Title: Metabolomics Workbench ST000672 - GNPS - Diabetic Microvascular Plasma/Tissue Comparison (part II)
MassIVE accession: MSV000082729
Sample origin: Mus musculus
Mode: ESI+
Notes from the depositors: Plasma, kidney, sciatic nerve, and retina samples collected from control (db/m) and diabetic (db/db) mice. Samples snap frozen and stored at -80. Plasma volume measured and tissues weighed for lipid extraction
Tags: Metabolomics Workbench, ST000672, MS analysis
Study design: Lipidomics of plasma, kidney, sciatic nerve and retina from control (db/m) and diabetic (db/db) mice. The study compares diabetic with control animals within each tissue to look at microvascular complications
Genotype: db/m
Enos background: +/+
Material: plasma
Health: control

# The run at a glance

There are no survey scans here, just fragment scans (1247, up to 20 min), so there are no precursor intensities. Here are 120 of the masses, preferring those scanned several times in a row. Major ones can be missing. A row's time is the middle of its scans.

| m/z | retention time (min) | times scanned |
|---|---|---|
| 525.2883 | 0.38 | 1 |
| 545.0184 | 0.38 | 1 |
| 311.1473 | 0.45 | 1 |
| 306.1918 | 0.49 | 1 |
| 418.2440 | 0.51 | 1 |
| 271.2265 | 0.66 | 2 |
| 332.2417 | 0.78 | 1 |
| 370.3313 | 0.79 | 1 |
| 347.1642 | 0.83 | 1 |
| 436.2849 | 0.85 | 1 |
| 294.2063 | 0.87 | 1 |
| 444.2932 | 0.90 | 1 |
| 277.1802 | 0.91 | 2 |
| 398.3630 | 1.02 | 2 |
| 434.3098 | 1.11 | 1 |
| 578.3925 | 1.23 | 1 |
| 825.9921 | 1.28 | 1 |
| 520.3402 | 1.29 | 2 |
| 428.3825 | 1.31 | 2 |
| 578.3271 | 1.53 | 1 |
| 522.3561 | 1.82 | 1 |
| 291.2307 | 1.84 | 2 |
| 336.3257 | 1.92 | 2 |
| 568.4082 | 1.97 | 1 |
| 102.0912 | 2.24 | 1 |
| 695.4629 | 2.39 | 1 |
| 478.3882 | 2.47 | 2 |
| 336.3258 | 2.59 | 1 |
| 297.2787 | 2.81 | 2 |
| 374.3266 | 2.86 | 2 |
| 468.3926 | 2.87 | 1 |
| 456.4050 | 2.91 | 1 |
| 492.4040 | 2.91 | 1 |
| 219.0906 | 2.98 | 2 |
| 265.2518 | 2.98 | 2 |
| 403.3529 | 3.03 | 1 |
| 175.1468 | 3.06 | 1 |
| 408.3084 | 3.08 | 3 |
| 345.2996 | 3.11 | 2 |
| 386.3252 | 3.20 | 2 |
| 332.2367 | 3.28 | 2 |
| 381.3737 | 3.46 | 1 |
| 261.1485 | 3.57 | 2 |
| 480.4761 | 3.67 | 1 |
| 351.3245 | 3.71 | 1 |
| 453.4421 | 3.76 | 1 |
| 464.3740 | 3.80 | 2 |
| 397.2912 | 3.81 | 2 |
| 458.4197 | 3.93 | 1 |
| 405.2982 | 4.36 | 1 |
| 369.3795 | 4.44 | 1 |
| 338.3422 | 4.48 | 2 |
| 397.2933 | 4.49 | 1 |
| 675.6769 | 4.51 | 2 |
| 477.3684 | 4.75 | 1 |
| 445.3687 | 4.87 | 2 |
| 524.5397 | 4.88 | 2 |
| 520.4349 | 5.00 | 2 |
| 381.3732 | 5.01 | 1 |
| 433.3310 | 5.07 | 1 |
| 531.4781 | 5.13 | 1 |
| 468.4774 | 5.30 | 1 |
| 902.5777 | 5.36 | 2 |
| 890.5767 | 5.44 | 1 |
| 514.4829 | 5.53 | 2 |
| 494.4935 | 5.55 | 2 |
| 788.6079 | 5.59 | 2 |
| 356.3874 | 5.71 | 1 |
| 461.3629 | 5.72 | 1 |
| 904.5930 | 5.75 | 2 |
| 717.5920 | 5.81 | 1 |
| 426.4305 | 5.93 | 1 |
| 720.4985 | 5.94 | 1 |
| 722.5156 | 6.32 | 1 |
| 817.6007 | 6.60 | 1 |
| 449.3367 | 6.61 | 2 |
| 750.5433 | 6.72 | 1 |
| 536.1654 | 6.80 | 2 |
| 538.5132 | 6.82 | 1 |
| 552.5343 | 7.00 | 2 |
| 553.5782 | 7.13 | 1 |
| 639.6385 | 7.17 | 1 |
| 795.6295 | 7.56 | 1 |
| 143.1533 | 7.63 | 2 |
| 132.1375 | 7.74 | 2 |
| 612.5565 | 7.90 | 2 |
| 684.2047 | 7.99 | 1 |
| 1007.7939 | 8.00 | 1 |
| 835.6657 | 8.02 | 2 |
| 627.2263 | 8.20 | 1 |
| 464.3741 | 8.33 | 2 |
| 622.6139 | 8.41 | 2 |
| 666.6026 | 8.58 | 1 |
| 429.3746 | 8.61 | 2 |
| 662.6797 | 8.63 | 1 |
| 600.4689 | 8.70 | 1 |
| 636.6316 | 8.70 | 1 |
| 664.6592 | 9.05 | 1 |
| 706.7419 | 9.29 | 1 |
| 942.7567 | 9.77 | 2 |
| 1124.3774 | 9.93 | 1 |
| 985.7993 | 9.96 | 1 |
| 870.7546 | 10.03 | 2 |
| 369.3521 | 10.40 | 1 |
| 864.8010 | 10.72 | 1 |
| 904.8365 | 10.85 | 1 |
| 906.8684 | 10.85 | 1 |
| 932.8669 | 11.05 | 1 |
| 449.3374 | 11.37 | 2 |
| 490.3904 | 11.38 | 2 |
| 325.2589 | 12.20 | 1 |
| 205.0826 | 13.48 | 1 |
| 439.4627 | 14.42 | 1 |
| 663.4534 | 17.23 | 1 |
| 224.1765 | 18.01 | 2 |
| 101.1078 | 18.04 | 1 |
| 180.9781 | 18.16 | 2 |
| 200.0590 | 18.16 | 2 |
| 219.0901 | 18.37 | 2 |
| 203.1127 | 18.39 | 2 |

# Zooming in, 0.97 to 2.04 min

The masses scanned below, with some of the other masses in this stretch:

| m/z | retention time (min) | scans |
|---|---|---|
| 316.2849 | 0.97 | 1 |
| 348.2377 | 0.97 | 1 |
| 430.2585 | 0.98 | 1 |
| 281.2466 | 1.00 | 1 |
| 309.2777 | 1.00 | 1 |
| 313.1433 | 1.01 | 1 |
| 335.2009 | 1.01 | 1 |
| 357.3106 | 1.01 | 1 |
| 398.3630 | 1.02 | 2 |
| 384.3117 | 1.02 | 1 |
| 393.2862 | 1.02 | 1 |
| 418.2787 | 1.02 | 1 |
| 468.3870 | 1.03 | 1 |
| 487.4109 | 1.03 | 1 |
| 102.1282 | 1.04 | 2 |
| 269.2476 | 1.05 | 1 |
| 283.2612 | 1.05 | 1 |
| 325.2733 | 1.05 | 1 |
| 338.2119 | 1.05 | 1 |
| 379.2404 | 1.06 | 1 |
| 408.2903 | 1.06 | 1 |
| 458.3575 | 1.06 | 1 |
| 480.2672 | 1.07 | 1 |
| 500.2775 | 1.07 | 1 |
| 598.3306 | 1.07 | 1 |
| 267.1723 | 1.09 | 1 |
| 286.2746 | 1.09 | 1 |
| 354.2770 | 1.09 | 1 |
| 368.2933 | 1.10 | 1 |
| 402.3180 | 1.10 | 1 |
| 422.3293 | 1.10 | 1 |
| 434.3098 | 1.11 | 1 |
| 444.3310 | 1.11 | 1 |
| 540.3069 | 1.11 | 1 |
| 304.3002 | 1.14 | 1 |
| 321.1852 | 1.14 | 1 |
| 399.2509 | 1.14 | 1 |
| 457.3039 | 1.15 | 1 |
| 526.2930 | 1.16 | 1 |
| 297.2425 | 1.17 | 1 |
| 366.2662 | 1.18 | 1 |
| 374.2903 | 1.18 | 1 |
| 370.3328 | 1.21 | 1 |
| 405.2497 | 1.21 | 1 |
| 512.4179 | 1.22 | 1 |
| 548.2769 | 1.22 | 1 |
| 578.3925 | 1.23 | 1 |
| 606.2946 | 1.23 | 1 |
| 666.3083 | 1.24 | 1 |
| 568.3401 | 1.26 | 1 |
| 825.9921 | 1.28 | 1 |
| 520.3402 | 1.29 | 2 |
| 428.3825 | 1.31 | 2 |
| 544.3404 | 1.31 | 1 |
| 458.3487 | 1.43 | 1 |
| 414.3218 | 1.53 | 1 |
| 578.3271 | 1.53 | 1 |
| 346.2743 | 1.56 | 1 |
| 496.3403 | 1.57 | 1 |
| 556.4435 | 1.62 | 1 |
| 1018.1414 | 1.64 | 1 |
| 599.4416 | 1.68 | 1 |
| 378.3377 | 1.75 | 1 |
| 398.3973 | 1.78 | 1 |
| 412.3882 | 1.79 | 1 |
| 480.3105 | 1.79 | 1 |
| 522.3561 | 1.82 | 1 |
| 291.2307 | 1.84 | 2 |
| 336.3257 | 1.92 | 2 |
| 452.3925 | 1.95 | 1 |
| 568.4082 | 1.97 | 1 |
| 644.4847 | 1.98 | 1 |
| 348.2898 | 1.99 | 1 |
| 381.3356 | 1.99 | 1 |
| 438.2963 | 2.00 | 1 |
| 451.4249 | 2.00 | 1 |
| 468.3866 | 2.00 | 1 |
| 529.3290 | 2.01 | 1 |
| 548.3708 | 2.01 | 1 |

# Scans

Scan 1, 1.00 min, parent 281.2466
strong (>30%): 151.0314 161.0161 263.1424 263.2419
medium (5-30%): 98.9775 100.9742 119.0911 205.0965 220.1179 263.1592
Best ion formula, uncertain: C18H33O2+. A better scan would help confirm this.

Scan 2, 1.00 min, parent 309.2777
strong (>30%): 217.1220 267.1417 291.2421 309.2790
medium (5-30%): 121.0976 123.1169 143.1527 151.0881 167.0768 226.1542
Fragments with one fitting formula: 123.1169 C9H15+.

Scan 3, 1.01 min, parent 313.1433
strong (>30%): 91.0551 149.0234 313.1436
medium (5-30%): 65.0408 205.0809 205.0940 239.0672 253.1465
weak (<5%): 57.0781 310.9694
Likely Benzyl butyl phthalate, CCCCOC(=O)c1ccccc1C(=O)OCc1ccccc1 or a close isomer (C19H20O4, [M+H]+). Estimated probability 0.81. Likely class: Benzene and substituted derivatives.
Chance of each structure for C19H20O4 [M+H]+: Benzyl butyl phthalate, CCCCOC(=O)c1ccccc1C(=O)OCc1ccccc1 0.45; something else 0.55
Peak assignments: 313.1436: C19H21O4+ precursor; 149.0234: C8H5O3+ loss of C11H16O; 91.0551: C7H7+

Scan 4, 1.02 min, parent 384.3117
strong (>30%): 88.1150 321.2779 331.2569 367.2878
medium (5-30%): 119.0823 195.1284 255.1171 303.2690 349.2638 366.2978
Best ion formula, uncertain: C22H42NO4+.

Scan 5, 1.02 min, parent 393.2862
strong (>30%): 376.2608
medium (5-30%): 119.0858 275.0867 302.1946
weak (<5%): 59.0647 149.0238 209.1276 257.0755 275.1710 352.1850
[M+NH4]+ of C21H33N3O3; best candidate, uncertain: CC(C)(C)C(=O)Nc1cc(NC(=O)C(C)(C)C)cc(NC(=O)C(C)(C)C)c1. Estimated probability 0.56. Likely class: Benzene and substituted derivatives.
Chance of each structure for C21H33N3O3 [M+NH4]+: CC(C)(C)C(=O)Nc1cc(NC(=O)C(C)(C)C)cc(NC(=O)C(C)(C)C)c1 0.56; something else 0.44
Peak assignments: 376.2608: C21H34N3O3+ loss of NH3; 119.0858: C9H11+

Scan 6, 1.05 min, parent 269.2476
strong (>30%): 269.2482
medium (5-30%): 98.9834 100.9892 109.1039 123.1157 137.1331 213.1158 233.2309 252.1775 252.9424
Ion formula C17H33O2+; adduct and structure open.

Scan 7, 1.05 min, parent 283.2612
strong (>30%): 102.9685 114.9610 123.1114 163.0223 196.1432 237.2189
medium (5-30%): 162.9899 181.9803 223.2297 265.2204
Best ion formula, uncertain: C18H35O2+. A better scan would help confirm this.

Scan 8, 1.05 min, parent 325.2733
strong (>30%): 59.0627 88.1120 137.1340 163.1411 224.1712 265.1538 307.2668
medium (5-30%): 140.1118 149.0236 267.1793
Fragments with one fitting formula: 137.1340 C10H17+, 88.1120 C5H14N+.

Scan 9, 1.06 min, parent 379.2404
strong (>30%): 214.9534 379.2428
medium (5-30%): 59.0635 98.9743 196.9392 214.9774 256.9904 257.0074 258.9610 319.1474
Best ion formula, uncertain: C24H31N2O2+. Another ion of the same compound would help confirm this.

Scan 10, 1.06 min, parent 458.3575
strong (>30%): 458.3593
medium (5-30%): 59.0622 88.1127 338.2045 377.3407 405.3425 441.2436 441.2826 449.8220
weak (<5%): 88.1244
Fragments with one fitting formula: 88.1127 C5H14N+.

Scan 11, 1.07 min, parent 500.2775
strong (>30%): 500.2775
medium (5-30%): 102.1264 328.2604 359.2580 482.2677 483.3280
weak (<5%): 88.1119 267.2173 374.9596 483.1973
LPE 20:5, C25H42NO7P, [M+H]+; lysophosphatidylethanolamine by its class-specific fragments.
Peak assignments: 500.2775: C25H43NO7P+ precursor; 482.2677: C25H41NO6P+ loss of H2O; 359.2580: C23H35O3+ loss of C2H8NO4P; 88.1119: C5H14N+

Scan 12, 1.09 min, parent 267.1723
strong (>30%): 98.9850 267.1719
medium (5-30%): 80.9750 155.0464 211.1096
C12H27O4P, seen as [M+H]+; assigned to Tributyl phosphate, CCCCOP(=O)(OCCCC)OCCCC. Estimated probability 0.92. Likely class: Organic phosphoric acids and derivatives.
Chance of each structure for C12H27O4P [M+H]+: Tributyl phosphate, CCCCOP(=O)(OCCCC)OCCCC 0.92; something else 0.08
Peak assignments: 267.1719: C12H28O4P+ precursor; 211.1096: C8H20O4P+ (*OP(=O)(OCCCC)OCCCC); 155.0464: C4H12O4P+ loss of C8H16; 98.9850: H4O4P+ loss of C12H24; 80.9750: H2O3P+ loss of C12H26O

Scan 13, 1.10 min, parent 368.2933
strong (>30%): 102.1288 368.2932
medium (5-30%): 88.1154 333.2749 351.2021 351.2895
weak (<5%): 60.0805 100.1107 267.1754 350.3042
Fragments with one fitting formula: 102.1288 C6H16N+. Candidate ion formulas, none certain: C25H38NO+, score 0.35.

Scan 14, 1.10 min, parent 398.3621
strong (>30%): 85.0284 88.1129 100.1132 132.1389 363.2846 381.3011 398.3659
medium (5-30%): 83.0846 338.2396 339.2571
Best ion formula, uncertain: C24H48NO3+. Estimated probability 0.80.
Peak assignments: 398.3659: C24H48NO3+ precursor; 132.1389: C7H18NO+; 100.1132: C6H14N+; 88.1129: C5H14N+; 85.0284: C4H5O2+; 83.0846: C6H11+

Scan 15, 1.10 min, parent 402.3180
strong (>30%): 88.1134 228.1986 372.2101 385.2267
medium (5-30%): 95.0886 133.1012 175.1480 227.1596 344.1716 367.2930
Fragments with one fitting formula: 133.1012 C10H13+, 88.1134 C5H14N+.

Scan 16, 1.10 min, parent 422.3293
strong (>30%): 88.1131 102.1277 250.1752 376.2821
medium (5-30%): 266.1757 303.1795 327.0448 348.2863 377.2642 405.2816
Fragments with one fitting formula: 102.1277 C6H16N+, 88.1131 C5H14N+.

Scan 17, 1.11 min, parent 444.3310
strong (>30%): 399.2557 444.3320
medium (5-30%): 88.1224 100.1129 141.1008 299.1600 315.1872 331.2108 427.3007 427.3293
Best ion formula, uncertain: C24H46NO6+. A better scan would help confirm this.

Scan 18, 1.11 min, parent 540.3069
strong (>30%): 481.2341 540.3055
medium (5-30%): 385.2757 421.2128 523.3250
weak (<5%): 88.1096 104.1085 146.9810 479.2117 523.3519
A weak lead: LPC 18:3, C26H48NO7P, [M+Na]+. Estimated probability 0.52.
Peak assignments: 540.3055: C26H48NNaO7P+ precursor; 481.2341: C23H39NaO7P+ loss of C3H9N; 104.1085: C5H14NO+

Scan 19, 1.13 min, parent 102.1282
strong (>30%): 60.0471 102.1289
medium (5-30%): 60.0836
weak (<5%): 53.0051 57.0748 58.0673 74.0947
Best ion formula, uncertain: C6H16N+.

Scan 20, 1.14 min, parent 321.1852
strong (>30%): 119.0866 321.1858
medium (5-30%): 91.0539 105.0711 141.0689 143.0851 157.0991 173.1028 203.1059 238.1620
Best ion formula, uncertain: C22H25O2+. Estimated probability 0.73.
Peak assignments: 321.1858: C22H25O2+ precursor; 203.1059: C13H15O2+ loss of C9H10; 143.0851: C11H11+ loss of C11H14O2; 119.0866: C9H11+; 105.0711: C8H9+; 91.0539: C7H7+

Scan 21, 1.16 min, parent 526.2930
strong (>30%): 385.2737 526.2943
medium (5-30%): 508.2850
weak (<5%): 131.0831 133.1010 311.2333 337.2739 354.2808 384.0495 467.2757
[M+H]+ of LPE 22:6, C27H44NO7P (rule-based lipid annotation).
Peak assignments: 526.2943: C27H45NO7P+ precursor; 508.2850: C27H43NO6P+ loss of H2O

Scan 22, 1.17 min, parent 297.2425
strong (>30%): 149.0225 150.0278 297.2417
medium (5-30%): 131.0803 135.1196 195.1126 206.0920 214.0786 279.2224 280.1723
Best ion formula, uncertain: C18H33O3+. A better scan would help confirm this.

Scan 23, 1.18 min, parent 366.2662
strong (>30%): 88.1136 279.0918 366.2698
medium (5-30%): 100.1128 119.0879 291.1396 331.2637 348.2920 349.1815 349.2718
Fragments with one fitting formula: 100.1128 C6H14N+, 88.1136 C5H14N+.

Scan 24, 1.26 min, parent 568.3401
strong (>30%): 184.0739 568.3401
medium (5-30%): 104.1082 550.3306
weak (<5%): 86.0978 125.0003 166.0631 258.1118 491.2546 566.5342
lysophosphatidylcholine; LPC 22:6; C30H50NO7P; [M+H]+. Double-bond position and branching are not determined.
Peak assignments: 568.3401: C30H51NO7P+ precursor; 550.3306: C30H49NO6P+ loss of H2O; 184.0739: C5H15NO4P+; 125.0003: C2H6O4P+; 104.1082: C5H14NO+; 86.0978: C5H12N+

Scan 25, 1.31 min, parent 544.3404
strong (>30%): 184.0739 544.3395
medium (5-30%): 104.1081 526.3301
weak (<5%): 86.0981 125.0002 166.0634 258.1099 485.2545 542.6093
lysophosphatidylcholine; LPC 20:4; C28H50NO7P; [M+H]+.
Peak assignments: 544.3395: C28H51NO7P+ precursor; 526.3301: C28H49NO6P+ loss of H2O; 184.0739: C5H15NO4P+; 125.0002: C2H6O4P+; 104.1081: C5H14NO+

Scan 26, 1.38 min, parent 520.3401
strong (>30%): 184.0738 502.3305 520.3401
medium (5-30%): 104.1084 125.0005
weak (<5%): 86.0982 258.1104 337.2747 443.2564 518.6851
Level 3: LPC 18:2 | C26H50NO7P | [M+H]+.
Peak assignments: 520.3401: C26H51NO7P+ precursor; 502.3305: C26H49NO6P+ loss of H2O; 443.2564: C23H40O6P+; 337.2747: C21H37O3+ loss of C5H14NO4P; 258.1104: C8H21NO6P+; 184.0738: C5H15NO4P+; 125.0005: C2H6O4P+; 104.1084: C5H14NO+

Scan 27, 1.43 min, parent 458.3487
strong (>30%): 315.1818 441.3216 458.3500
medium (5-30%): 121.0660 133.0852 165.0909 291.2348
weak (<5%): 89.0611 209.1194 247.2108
Ion C25H48NO6+, likely [M+NH4]+ of C25H44O6; structure open. Estimated probability 0.99. Likely class: Benzene and substituted derivatives.
Chance of each structure for C25H44O6 [M+NH4]+: CCCCCCC(C)(C)c1ccc(OCCOCCOCCOCCOCCO)cc1 0.50; CCCCCCCCCc1ccc(OCCOCCOCCOCCOCCO)cc1 0.06; CCC(C)CCC(CC)c1ccc(OCCOCCOCCOCCOCCO)cc1 0.04; CCCCCC(C)(CC)c1ccc(OCCOCCOCCOCCOCCO)cc1 0.04; something else 0.36
Peak assignments: 458.3500: C25H48NO6+ precursor; 441.3216: C25H45O6+ loss of NH3; 315.1818: C16H27O6+ loss of C9H21N; 209.1194: C12H17O3+; 165.0909: C10H13O2+; 121.0660: C8H9O+

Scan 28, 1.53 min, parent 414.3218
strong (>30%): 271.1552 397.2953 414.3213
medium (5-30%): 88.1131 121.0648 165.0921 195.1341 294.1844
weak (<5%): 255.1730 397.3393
Ion formula C23H44NO5+; adduct and structure open. Estimated probability 0.99.
Peak assignments: 414.3213: C23H44NO5+ precursor; 397.2953: C23H41O5+ loss of NH3; 271.1552: C14H23O5+ loss of C9H21N; 165.0921: C10H13O2+; 121.0648: C8H9O+

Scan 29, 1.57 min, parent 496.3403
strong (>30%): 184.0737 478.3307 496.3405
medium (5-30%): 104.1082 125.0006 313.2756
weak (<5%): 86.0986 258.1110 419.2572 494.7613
Fragments are those of a lysophosphatidylcholine. Mass fits LPC 16:0, C24H50NO7P, as [M+H]+.
Peak assignments: 496.3405: C24H51NO7P+ precursor; 478.3307: C24H49NO6P+ loss of H2O; 419.2572: C21H40O6P+; 313.2756: C19H37O3+ loss of C5H14NO4P; 258.1110: C8H21NO6P+; 184.0737: C5H15NO4P+; 125.0006: C2H6O4P+; 104.1082: C5H14NO+

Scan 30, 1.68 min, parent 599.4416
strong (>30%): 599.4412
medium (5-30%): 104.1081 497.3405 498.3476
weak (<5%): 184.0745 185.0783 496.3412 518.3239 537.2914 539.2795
Fragments with one fitting formula: 104.1081 C5H14NO+. Often a marker: 104.1081 (choline); isomers are possible. Candidate ion formulas, none certain: C36H59N2O5+, score 0.11.

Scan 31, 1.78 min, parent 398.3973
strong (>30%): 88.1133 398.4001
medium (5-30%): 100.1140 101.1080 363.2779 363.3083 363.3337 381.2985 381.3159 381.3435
Best ion formula, uncertain: C25H52NO2+. A better scan would help confirm this. Estimated probability 0.74.
Peak assignments: 398.4001: C25H52NO2+ precursor; 88.1133: C5H14N+

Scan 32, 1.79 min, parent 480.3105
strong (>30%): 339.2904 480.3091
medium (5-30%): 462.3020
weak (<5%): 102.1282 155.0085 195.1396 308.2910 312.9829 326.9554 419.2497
Level 3: LPE 18:1 | C23H46NO7P | [M+H]+.
Peak assignments: 480.3091: C23H47NO7P+ precursor; 462.3020: C23H45NO6P+ loss of H2O; 339.2904: C21H39O3+ loss of C2H8NO4P

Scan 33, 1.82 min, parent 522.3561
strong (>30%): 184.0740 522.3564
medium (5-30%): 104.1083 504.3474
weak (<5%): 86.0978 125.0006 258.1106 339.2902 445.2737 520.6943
Fragments are those of a lysophosphatidylcholine. Mass fits LPC 18:1, C26H52NO7P, as [M+H]+.
Peak assignments: 522.3564: C26H53NO7P+ precursor; 504.3474: C26H51NO6P+ loss of H2O; 339.2902: C21H39O3+ loss of C5H14NO4P; 184.0740: C5H15NO4P+; 125.0006: C2H6O4P+; 104.1083: C5H14NO+; 86.0978: C5H12N+

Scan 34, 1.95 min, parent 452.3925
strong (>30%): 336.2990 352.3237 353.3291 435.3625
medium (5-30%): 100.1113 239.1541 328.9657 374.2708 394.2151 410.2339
Fragments with one fitting formula: 100.1113 C6H14N+.

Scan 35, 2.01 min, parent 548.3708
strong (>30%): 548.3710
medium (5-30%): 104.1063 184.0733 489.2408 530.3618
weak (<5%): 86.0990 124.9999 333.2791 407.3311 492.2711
Lipid: LPC 20:2 (C28H54NO7P, [M+H]+).
Peak assignments: 548.3710: C28H55NO7P+ precursor; 530.3618: C28H53NO6P+ loss of H2O; 407.3311: C22H48O4P+ loss of C6H7NO3; 333.2791: C22H37O2+; 184.0733: C5H15NO4P+; 124.9999: C2H6O4P+; 104.1063: C5H14NO+

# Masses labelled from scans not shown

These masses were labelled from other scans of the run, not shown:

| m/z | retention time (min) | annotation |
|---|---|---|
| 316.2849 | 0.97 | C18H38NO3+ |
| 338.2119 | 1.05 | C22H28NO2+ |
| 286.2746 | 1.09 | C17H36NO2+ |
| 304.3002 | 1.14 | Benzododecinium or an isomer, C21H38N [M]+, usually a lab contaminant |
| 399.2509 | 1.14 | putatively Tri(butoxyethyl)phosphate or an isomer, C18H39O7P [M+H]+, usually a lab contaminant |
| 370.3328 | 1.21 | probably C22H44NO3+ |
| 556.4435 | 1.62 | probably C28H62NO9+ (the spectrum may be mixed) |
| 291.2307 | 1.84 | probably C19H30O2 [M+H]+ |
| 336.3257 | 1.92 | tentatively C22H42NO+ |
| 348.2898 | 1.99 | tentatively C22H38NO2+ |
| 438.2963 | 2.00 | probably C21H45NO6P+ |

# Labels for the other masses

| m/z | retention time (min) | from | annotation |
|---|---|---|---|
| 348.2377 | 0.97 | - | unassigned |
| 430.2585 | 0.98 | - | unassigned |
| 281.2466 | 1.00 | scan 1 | tentatively C18H33O2+ |
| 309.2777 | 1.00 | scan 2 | unassigned |
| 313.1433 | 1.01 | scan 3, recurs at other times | likely Benzyl butyl phthalate or an isomer, C19H20O4 [M+H]+, usually a lab contaminant (perhaps background, or a peak's tail) |
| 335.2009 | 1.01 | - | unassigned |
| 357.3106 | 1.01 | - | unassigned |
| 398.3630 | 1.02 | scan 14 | tentatively C24H48NO3+ |
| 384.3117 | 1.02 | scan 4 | tentatively C22H42NO4+ |
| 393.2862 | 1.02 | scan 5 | tentatively CC(C)(C)C(=O)Nc1cc(NC(=O)C(C)(C)C)cc(NC(=O)C(C)(C)C)c1, C21H33N3O3 [M+NH4]+, usually a lab contaminant |
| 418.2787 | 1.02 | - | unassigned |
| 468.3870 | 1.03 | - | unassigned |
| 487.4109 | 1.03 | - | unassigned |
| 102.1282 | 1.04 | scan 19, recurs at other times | tentatively C6H16N+ (perhaps background, or a peak's tail) |
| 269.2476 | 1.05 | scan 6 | probably C17H33O2+ |
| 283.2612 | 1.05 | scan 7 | tentatively C18H35O2+ |
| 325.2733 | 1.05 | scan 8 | unassigned |
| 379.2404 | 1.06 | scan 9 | tentatively C24H31N2O2+ |
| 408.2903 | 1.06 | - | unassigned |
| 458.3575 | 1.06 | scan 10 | unassigned |
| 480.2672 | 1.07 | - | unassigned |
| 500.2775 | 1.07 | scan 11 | LPE 20:5, C25H42NO7P [M+H]+ |
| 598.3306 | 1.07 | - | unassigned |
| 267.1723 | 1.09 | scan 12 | Tributyl phosphate, C12H27O4P [M+H]+, usually a lab contaminant |
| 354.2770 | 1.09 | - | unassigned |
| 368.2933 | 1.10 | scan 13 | unassigned |
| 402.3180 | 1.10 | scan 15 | unassigned |
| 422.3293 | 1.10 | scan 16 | unassigned |
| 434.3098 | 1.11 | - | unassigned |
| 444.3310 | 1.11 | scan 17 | tentatively C24H46NO6+ |
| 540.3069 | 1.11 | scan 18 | tentatively LPC 18:3, C26H48NO7P [M+Na]+ |
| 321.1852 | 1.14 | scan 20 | tentatively C22H25O2+ |
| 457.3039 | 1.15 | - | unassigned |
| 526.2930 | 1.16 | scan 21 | LPE 22:6, C27H44NO7P [M+H]+ |
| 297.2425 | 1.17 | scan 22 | tentatively C18H33O3+ |
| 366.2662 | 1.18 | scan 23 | unassigned |
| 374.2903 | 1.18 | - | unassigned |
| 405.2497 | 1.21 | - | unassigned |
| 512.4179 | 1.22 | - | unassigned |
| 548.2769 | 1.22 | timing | probably [M+Na]+ of the molecule that gives 526.2930 (LPE 22:6) |
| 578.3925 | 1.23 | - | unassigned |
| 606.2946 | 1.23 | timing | probably [M+K]+ of the molecule that gives 568.3401 (LPC 22:6) |
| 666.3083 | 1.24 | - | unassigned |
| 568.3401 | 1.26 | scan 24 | LPC 22:6, C30H50NO7P [M+H]+ |
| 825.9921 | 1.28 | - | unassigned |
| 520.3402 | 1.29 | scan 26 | LPC 18:2, C26H50NO7P [M+H]+ |
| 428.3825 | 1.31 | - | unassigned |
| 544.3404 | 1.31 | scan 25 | LPC 20:4, C28H50NO7P [M+H]+ |
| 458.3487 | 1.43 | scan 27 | probably C25H44O6 [M+NH4]+ |
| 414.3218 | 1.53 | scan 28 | C23H44NO5+ |
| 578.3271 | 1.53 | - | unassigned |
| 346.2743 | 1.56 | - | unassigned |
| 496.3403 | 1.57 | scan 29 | LPC 16:0, C24H50NO7P [M+H]+ |
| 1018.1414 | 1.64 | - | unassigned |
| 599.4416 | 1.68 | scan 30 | unassigned |
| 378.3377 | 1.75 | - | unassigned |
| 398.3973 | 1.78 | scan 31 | tentatively C25H52NO2+ |
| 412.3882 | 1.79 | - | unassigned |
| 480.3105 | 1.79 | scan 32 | LPE 18:1, C23H46NO7P [M+H]+ |
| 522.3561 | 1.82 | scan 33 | LPC 18:1, C26H52NO7P [M+H]+ |
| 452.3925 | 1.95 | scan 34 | unassigned |
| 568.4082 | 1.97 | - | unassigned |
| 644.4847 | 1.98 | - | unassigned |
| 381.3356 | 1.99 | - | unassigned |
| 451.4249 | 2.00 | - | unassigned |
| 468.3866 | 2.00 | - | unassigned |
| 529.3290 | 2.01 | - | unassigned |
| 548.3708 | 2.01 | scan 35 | LPC 20:2, C28H54NO7P [M+H]+ |

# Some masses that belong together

- At 1.16 min, 2 masses probably come from one molecule, LPE 22:6 (C27H44NO7P): 526.2930 [M+H]+ and 548.2769 [M+Na]+.
- At 1.26 min, 2 masses probably come from one molecule, LPC 22:6 (C30H50NO7P): 568.3401 [M+H]+ and 606.2946 [M+K]+.